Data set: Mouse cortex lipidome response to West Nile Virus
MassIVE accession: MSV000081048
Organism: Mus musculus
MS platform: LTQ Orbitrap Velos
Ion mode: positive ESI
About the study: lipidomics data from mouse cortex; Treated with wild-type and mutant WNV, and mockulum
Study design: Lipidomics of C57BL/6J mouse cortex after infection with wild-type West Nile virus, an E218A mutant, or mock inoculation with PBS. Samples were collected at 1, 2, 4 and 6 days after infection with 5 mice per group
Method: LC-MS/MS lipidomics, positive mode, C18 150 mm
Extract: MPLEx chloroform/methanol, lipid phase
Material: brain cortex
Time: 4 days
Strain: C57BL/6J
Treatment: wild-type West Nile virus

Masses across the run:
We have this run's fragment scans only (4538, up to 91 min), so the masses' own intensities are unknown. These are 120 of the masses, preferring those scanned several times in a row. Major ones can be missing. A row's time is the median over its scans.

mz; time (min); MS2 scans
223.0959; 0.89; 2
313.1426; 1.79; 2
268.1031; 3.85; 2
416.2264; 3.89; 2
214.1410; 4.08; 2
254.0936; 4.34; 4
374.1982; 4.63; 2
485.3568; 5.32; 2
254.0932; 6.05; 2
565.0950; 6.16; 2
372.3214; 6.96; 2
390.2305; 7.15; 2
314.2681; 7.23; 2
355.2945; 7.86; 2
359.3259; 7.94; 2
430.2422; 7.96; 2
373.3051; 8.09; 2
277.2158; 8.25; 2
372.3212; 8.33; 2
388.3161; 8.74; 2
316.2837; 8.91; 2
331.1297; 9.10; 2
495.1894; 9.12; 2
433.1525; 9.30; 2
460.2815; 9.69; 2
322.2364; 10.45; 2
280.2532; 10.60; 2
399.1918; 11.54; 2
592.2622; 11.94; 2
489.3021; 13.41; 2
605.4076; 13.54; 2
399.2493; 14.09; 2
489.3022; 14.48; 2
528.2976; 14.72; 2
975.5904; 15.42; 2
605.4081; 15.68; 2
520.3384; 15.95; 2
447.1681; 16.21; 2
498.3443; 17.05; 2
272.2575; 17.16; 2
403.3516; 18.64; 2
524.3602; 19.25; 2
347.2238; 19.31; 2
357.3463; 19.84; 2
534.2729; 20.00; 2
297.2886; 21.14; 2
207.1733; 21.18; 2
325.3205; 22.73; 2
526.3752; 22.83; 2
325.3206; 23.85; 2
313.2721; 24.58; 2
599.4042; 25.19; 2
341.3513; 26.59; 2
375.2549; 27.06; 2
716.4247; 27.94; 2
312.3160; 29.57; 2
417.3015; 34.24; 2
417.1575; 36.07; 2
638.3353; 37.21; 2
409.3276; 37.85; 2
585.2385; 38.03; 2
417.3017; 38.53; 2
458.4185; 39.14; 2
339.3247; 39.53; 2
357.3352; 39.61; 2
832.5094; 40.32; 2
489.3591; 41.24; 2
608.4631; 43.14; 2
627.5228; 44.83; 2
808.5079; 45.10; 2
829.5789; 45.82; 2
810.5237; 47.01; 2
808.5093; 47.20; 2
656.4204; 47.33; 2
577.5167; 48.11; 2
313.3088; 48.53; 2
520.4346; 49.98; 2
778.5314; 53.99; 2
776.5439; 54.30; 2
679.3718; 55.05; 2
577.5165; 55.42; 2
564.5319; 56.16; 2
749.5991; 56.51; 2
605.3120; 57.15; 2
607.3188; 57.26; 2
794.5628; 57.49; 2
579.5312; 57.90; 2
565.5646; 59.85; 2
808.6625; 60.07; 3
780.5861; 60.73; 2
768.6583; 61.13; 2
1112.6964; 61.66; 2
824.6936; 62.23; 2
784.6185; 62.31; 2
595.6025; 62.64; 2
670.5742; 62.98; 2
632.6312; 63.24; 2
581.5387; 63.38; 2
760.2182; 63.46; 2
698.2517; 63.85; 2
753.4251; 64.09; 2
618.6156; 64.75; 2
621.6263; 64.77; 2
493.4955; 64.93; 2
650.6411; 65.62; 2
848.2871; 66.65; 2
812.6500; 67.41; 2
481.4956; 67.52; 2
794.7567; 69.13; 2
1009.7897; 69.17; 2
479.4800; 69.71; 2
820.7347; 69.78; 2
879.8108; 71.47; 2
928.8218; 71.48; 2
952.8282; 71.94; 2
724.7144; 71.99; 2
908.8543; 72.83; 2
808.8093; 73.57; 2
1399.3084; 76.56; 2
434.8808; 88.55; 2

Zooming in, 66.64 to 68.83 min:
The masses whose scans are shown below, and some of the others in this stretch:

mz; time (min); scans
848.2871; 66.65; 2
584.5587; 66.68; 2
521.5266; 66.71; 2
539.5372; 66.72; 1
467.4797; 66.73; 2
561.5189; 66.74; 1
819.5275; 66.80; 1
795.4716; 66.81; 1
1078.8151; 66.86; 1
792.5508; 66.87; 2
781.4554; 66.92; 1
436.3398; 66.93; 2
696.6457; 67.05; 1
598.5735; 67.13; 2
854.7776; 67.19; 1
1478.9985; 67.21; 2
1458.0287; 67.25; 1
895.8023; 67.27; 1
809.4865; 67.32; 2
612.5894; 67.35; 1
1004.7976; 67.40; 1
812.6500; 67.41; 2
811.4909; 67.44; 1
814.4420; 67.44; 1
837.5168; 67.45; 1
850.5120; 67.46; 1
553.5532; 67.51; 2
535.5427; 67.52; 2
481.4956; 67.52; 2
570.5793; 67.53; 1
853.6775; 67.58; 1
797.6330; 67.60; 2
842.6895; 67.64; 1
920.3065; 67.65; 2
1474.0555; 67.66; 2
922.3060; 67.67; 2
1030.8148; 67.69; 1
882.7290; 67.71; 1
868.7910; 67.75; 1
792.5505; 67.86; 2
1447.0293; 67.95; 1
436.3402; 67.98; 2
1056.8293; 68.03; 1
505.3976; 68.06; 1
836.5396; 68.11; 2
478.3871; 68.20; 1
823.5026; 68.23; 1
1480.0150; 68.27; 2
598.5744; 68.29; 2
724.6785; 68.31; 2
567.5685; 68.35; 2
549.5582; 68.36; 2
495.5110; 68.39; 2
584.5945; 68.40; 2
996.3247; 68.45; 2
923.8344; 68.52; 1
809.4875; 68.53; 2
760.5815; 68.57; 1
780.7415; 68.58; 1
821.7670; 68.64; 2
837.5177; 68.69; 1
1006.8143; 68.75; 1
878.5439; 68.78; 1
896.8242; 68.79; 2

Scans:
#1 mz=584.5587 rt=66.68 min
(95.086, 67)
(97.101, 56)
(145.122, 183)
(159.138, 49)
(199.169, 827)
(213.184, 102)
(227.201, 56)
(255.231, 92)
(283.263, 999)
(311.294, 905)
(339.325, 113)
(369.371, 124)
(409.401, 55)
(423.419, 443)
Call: Likely formula C36H70O4 ([M+NH4]+, ion C36H74NO4+). (p = 0.93)

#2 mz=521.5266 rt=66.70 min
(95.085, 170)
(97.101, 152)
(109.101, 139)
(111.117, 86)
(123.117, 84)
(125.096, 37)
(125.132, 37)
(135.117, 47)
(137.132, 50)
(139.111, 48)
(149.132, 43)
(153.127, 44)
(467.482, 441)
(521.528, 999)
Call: Reads as inorganic or metal-containing ion. A better scan would help confirm this. (p = 0.77)

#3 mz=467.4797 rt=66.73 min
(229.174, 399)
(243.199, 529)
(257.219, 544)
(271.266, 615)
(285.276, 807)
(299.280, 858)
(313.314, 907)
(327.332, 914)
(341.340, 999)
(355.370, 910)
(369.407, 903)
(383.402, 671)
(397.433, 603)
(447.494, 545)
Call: Best ion formula, uncertain: C31H63O2+. A better scan would help confirm this. Some main peaks are unassigned, so the spectrum may be mixed.

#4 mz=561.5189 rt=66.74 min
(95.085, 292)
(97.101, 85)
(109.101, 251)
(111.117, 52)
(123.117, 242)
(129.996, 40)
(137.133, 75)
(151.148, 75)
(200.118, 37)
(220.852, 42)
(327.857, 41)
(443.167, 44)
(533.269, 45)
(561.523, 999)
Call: Best ion formula, uncertain: C35H70NaO3+. Another ion of the same compound would help confirm this. (p = 0.70)

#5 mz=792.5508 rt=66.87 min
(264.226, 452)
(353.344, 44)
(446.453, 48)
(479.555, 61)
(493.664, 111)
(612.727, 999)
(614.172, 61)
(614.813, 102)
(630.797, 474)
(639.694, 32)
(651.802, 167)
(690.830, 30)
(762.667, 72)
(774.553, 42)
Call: Ion formula C45H79NO8P+; adduct and structure open. A better scan would help confirm this. Some main peaks are unassigned, so the spectrum may be mixed.

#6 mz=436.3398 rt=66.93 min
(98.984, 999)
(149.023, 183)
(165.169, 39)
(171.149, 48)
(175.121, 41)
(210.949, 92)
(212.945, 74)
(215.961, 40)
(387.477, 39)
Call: Best ion formula, uncertain: C26H46NO4+. Some main peaks are unassigned, so the spectrum may be mixed.

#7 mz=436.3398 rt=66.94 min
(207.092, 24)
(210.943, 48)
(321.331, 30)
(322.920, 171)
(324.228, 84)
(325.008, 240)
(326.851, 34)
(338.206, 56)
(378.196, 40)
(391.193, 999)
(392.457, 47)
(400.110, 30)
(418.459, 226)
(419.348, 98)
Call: Best ion formula, uncertain: C26H46NO4+. Some main peaks are unassigned, so the spectrum may be mixed.

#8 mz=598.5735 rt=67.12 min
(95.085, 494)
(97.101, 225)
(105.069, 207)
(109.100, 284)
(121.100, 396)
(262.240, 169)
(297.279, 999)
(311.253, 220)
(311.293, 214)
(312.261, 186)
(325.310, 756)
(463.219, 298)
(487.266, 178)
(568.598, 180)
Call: Peaks explained: 325.310 C21H41O2+, 297.279 C19H37O2+, 95.085 C7H11+. Likely formula C37H72O4 ([M+NH4]+, ion C37H76NO4+). (p = 0.71).
Possible structures for C37H72O4 [M+NH4]+ (probability):
0.10 2-hexadecanoyloxypentyl hexadecanoate, CCCCCCCCCCCCCCCC(=O)OCC(CCC)OC(=O)CCCCCCCCCCCCCCC
0.08 1-hexadecanoyloxypropan-2-yl octadecanoate, CCCCCCCCCCCCCCCCCC(=O)OC(C)COC(=O)CCCCCCCCCCCCCCC
0.07 2-hexadecanoyloxypropyl octadecanoate, CCCCCCCCCCCCCCCCCC(=O)OCC(C)OC(=O)CCCCCCCCCCCCCCC
0.03 (2-hexadecanoyloxy-3-methylbutyl) hexadecanoate, CCCCCCCCCCCCCCCC(=O)OCC(OC(=O)CCCCCCCCCCCCCCC)C(C)C
0.72 none of these

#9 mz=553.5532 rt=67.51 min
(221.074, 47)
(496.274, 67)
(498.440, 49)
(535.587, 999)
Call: Best ion formula, uncertain: C36H73O3+. A better scan would help confirm this.

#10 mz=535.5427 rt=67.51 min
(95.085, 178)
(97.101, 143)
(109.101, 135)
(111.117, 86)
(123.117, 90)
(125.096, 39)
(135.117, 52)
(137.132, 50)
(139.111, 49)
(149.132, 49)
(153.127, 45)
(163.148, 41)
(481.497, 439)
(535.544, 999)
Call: Best ion formula, uncertain: C36H71O2+. Another ion of the same compound would help confirm this. (p = 0.58)

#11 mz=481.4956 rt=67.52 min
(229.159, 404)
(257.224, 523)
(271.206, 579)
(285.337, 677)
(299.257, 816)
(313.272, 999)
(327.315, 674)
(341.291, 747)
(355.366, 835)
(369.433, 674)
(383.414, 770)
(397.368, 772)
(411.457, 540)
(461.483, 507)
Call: Best ion formula, uncertain: C32H65O2+. A better scan would help confirm this. Some main peaks are unassigned, so the spectrum may be mixed.

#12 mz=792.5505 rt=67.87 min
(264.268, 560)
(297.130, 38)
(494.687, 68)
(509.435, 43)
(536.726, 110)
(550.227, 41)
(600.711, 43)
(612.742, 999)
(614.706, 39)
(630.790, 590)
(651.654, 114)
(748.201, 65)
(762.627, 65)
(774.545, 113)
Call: Ion formula C45H79NO8P+; adduct and structure open. A better scan would help confirm this.

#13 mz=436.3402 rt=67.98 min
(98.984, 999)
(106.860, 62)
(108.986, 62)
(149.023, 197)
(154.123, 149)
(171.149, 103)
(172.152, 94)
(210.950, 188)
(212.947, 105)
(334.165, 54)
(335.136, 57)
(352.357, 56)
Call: Best ion formula, uncertain: C26H46NO4+. A better scan would help confirm this. Some main peaks are unassigned, so the spectrum may be mixed.

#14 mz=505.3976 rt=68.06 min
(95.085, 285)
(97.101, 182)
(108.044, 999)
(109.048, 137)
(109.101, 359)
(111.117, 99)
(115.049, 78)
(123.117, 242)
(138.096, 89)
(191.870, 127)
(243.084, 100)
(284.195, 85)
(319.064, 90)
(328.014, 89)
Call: Small ions: 123.117 C9H15+, 109.101 C8H13+, 108.044 C6H6NO+, 97.101 C7H13+, 95.085 C7H11+. Tentative formulas, best first: C30H53N2O4+ 0.42.

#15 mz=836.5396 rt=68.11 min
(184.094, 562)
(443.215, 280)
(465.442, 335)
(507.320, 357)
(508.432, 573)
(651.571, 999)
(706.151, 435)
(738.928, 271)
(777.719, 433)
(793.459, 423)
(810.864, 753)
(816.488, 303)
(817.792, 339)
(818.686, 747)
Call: Ion formula C46H79NO10P+; adduct and structure open. A better scan would help confirm this.

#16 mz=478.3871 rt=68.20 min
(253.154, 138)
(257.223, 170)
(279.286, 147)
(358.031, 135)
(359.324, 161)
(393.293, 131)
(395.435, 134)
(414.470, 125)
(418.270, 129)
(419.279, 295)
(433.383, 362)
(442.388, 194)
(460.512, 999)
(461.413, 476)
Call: Best ion formula, uncertain: C29H52NO4+.

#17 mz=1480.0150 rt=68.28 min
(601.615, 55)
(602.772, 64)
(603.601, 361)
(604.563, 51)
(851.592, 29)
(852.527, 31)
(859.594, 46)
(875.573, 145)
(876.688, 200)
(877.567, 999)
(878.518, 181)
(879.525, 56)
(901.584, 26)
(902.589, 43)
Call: Best ion formula, uncertain: C81H150NaO17P2+. A better scan would help confirm this. Some main peaks are unassigned, so the spectrum may be mixed.

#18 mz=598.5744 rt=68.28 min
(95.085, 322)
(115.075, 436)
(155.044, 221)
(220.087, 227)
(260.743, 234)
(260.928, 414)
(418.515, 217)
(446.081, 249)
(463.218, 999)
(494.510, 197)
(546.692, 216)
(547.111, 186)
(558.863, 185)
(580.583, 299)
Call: Best ion formula, uncertain: C37H76NO4+.

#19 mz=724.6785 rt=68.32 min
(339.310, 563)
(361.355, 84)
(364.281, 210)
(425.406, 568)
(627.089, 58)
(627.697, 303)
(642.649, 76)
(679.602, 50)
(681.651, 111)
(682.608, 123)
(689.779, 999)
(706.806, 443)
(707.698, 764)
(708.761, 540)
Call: Best ion formula, uncertain: C45H90NO5+. Some main peaks are unassigned, so the spectrum may be mixed.

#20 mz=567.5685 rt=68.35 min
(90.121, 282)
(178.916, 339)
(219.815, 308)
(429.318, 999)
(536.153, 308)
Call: Best ion formula, uncertain: C37H75O3+. A better scan would help confirm this.

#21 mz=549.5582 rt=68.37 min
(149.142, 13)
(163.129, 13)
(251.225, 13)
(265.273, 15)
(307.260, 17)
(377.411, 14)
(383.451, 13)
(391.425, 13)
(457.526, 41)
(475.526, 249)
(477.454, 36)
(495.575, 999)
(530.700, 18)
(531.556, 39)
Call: Best ion formula, uncertain: C37H73O2+. A better scan would help confirm this. Some main peaks are unassigned, so the spectrum may be mixed.

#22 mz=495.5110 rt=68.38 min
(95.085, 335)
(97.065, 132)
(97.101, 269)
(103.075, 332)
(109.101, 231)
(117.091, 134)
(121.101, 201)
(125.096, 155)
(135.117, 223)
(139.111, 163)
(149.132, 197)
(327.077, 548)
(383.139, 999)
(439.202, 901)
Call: Best ion formula, uncertain: C33H67O2+. (p = 0.59)

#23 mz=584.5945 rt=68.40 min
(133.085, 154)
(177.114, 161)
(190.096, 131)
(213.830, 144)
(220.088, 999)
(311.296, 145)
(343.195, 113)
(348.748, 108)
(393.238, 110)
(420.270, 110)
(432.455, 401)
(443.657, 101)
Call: Tentative formulas, best first: C37H78NO3+ 0.13.

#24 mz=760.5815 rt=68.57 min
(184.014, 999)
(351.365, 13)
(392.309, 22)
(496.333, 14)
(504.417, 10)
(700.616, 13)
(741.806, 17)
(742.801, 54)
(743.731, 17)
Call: Ion formula C42H83NO8P+; adduct and structure open. A better scan would help confirm this.

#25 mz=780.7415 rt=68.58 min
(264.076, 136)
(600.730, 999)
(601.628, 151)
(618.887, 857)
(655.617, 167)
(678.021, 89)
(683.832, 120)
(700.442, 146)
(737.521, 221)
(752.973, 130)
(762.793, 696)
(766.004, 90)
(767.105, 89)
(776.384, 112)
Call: Best ion formula, uncertain: C49H98NO5+.

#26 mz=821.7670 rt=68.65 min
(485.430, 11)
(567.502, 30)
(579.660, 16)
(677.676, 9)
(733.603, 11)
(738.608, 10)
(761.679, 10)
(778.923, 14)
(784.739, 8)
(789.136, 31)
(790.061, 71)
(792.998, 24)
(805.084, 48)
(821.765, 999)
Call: Best ion formula, uncertain: C51H101N2O5+. Another ion of the same compound would help confirm this.

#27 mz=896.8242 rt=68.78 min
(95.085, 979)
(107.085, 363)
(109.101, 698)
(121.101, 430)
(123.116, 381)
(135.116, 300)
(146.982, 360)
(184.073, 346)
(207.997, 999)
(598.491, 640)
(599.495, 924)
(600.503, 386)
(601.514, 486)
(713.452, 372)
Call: Small ions: 123.116 C9H15+, 121.101 C9H13+, 109.101 C8H13+, 107.085 C8H11+, 95.085 C7H11+.

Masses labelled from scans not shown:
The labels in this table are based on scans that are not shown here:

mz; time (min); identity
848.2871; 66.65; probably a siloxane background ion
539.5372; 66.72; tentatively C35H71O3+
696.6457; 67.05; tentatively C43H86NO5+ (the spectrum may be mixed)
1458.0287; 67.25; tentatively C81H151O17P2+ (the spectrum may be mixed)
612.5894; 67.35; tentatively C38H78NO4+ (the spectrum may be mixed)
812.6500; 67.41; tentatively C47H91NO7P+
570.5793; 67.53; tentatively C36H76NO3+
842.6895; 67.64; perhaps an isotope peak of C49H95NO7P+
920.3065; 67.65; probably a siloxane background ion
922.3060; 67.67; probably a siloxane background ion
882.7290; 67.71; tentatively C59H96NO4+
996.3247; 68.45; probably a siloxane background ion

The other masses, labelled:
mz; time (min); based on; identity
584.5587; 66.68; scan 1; probably C36H70O4 [M+NH4]+
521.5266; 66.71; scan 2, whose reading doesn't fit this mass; no label
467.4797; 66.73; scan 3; tentatively C31H63O2+ (the spectrum may be mixed)
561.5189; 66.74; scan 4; tentatively C35H70NaO3+
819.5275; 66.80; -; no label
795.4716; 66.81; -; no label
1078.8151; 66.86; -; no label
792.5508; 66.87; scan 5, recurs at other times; probably C45H79NO8P+ (the spectrum may be mixed) (perhaps background, or a peak's tail)
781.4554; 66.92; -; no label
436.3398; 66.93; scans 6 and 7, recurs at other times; tentatively C26H46NO4+ (the spectrum may be mixed) (perhaps background, or a peak's tail)
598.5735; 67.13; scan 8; probably C37H72O4 [M+NH4]+
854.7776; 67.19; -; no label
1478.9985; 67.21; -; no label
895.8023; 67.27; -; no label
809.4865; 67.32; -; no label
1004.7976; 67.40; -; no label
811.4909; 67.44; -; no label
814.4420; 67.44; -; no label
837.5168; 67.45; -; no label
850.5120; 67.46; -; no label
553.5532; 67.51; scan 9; tentatively C36H73O3+
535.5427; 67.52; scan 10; tentatively C36H71O2+
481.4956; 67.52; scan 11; tentatively C32H65O2+ (the spectrum may be mixed)
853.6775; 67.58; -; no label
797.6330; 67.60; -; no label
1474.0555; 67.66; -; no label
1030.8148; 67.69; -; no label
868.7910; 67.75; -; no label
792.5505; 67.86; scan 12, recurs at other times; probably C45H79NO8P+ (perhaps background, or a peak's tail)
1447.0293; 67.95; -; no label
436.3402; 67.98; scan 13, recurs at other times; tentatively C26H46NO4+ (the spectrum may be mixed) (perhaps background, or a peak's tail)
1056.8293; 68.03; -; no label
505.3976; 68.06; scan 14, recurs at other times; no label (perhaps background, or a peak's tail)
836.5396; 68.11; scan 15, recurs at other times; probably C46H79NO10P+ (perhaps background, or a peak's tail)
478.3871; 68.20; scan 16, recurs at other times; tentatively C29H52NO4+ (perhaps background, or a peak's tail)
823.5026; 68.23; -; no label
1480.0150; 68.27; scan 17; tentatively C81H150NaO17P2+ (the spectrum may be mixed)
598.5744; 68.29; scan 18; tentatively C37H76NO4+
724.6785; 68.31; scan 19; tentatively C45H90NO5+ (the spectrum may be mixed)
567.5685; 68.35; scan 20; tentatively C37H75O3+
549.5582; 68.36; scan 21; tentatively C37H73O2+ (the spectrum may be mixed)
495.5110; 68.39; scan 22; tentatively C33H67O2+
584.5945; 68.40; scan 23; no label
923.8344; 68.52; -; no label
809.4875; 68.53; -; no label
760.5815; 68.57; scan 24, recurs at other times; probably C42H83NO8P+ (perhaps background, or a peak's tail)
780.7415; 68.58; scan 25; tentatively C49H98NO5+
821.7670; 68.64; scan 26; tentatively C51H101N2O5+
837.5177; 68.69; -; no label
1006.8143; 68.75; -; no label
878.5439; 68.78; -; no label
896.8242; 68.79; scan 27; no label